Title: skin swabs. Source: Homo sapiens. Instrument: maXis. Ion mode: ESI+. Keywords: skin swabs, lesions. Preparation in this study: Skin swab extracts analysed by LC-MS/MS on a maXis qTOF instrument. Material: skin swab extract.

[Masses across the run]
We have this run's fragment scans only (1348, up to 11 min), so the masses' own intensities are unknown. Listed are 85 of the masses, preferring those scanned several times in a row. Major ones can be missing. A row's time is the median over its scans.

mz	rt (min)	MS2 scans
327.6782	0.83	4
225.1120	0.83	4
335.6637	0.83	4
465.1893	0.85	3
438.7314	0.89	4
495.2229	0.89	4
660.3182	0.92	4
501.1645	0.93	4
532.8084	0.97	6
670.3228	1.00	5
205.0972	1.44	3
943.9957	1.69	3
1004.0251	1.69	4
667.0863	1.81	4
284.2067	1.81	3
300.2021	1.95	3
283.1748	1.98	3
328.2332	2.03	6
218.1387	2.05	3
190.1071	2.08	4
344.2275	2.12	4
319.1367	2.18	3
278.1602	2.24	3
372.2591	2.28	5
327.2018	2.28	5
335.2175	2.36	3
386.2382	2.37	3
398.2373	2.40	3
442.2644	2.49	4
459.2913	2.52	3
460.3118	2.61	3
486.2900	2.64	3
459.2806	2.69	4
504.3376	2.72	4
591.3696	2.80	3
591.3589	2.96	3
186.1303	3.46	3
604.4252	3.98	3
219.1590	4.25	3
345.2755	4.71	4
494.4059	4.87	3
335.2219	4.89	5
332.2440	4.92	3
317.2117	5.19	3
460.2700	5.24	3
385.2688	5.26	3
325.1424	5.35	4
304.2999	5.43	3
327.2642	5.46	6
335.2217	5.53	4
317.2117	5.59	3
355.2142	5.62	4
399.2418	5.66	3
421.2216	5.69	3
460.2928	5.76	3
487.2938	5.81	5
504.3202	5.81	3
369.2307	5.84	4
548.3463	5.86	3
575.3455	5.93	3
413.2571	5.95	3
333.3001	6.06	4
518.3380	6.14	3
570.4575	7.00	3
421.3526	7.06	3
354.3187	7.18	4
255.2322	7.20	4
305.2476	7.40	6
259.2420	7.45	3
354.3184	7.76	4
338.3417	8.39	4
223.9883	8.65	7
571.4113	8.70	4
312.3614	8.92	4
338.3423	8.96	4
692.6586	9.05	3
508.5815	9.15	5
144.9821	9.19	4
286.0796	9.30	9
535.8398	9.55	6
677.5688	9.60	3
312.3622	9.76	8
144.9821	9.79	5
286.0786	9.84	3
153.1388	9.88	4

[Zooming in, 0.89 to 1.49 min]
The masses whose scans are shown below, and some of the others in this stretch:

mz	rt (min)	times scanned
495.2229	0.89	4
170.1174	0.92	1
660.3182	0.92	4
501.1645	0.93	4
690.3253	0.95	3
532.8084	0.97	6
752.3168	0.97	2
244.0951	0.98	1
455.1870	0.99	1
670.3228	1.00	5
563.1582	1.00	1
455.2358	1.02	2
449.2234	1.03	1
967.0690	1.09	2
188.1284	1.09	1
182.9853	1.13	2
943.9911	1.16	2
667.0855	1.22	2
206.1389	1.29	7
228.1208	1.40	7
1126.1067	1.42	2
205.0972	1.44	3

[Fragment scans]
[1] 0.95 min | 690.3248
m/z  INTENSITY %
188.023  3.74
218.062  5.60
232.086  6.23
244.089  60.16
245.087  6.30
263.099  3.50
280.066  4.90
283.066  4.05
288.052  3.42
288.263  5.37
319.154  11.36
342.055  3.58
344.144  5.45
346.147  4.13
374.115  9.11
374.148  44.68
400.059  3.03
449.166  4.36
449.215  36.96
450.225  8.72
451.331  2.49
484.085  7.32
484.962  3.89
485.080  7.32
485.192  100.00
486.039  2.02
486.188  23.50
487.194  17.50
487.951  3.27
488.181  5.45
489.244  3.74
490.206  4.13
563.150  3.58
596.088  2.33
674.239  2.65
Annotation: Ranked ion formulas (unconfirmed): C39H48NO10+ 0.08. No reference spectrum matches.

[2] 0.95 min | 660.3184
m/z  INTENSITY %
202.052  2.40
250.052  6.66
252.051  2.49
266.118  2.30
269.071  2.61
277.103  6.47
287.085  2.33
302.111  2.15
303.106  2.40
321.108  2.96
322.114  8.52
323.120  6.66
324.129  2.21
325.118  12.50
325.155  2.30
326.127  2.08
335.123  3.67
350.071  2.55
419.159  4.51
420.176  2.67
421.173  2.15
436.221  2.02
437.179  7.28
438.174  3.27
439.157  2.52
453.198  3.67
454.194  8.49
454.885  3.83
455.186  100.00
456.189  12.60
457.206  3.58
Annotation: Ranked ion formulas (unconfirmed): C38H46NO9+ 0.10; C31H50NO14+ 0.09. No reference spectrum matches.

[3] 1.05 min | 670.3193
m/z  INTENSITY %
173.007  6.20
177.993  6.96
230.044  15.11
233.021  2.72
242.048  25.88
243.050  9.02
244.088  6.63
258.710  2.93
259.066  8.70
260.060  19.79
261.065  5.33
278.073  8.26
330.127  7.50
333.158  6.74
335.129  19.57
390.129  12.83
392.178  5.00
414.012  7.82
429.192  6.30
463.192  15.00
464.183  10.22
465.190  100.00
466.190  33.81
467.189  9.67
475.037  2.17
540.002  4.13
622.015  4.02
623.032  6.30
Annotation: Ranked ion formulas (unconfirmed): C36H48NO11+ 0.13. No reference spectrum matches.

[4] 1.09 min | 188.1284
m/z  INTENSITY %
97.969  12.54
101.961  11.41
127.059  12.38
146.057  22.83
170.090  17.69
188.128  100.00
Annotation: Tentative composition C9H18NO3+. A better scan would help confirm this.

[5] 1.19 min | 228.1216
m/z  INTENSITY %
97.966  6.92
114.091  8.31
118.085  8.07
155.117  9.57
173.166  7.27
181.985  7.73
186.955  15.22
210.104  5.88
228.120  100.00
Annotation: Composition C9H19NNaO4+; not identified further. This ion alone may not settle the call.

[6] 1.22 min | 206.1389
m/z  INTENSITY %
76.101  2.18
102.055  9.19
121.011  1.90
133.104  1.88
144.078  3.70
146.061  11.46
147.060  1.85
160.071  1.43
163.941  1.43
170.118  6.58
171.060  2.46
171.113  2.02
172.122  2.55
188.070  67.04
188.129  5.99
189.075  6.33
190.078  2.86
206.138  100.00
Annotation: Tentative composition C9H20NO4+.

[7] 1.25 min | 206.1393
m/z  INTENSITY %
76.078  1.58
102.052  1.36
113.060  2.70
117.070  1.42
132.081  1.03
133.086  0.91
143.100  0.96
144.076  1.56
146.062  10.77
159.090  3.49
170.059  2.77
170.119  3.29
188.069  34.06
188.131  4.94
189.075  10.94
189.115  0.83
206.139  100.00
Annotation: Composition C9H20NO4+; not identified further.

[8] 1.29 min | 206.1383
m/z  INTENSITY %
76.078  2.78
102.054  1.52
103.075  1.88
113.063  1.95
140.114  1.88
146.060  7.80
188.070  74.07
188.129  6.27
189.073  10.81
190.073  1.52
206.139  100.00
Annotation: Tentative composition C9H20NO4+.

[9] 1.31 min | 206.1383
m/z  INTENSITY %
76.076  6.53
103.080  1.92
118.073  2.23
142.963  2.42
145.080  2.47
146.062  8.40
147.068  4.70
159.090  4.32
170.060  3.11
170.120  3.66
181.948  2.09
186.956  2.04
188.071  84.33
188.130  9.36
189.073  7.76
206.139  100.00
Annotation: Composition C9H20NO4+; not identified further.

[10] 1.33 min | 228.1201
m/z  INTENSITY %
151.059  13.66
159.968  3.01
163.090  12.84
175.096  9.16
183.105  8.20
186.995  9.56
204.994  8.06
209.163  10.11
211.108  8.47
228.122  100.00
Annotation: Composition C9H19NNaO4+; not identified further. This ion alone may not settle the call.

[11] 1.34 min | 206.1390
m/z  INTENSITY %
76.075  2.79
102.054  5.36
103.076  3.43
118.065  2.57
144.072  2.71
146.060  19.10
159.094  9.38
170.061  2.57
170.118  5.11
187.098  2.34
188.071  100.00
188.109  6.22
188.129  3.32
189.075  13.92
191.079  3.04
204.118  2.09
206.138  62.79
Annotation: Composition C9H20NO4+; not identified further. Much of the strong signal is not assigned to this ion.

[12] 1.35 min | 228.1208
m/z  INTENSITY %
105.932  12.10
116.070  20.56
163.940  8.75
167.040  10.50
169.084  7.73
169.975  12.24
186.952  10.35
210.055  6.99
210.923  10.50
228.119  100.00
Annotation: Composition C9H19NNaO4+; not identified further. This ion alone may not settle the call.

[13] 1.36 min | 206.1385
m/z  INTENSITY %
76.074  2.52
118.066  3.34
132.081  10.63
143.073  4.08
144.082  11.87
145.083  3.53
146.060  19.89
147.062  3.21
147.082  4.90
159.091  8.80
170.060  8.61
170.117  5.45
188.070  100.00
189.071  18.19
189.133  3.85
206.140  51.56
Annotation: Composition C9H20NO4+; not identified further. Much of the strong signal is not assigned to this ion.

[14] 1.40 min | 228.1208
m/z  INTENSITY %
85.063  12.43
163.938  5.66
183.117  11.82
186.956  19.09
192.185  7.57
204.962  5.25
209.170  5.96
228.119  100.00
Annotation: Composition C9H19NNaO4+; not identified further. This ion alone may not settle the call.

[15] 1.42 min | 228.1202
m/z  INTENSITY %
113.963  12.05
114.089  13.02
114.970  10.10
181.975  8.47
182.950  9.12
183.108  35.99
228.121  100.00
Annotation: Composition C9H19NNaO4+; not identified further. This ion alone may not settle the call.

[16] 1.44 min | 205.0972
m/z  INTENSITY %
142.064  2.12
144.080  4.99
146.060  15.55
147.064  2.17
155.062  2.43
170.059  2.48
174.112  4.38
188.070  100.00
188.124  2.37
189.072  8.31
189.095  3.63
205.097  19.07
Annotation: Composition C11H13N2O2+; not identified further. (p = 1.00) Likely class: Indoles and derivatives.

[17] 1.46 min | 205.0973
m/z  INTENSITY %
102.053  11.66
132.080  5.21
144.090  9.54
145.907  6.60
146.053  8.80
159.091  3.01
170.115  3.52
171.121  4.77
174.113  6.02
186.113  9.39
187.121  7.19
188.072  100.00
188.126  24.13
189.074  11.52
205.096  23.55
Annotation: Losses from the precursor: NH3 to 188.072. Likely formula C11H12N2O2 ([M+H]+, ion C11H13N2O2+). A better scan would help confirm this. (p = 0.92).
Possible structures for C11H12N2O2 [M+H]+ (probability):
- 2-(1H-indol-3-ylmethylamino)acetic acid, O=C(O)CNCc1c[nH]c2ccccc12: 0.12
- Tryptophan, NC(Cc1c[nH]c2ccccc12)C(=O)O: 0.12
- Isotryptophan, NC(Cc1cc2ccccc2[nH]1)C(=O)O: 0.07
- something else: 0.69

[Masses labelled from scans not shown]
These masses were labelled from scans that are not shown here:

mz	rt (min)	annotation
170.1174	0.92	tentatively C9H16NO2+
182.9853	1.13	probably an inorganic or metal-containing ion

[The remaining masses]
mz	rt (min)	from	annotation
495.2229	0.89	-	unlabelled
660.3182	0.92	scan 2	unlabelled
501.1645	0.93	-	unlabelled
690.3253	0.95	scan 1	unlabelled
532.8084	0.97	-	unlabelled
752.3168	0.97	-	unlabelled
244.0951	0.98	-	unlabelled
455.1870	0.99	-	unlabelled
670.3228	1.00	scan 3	unlabelled
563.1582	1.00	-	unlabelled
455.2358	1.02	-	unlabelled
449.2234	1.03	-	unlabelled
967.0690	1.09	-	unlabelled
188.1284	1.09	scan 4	tentatively C9H18NO3+
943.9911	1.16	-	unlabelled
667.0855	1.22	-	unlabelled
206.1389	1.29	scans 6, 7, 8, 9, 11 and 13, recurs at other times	tentatively C9H20NO4+ (perhaps background, or a peak's tail)
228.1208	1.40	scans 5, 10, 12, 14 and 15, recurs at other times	probably C9H19NNaO4+ (perhaps background, or a peak's tail)
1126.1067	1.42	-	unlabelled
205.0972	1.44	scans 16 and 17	probably C11H12N2O2 [M+H]+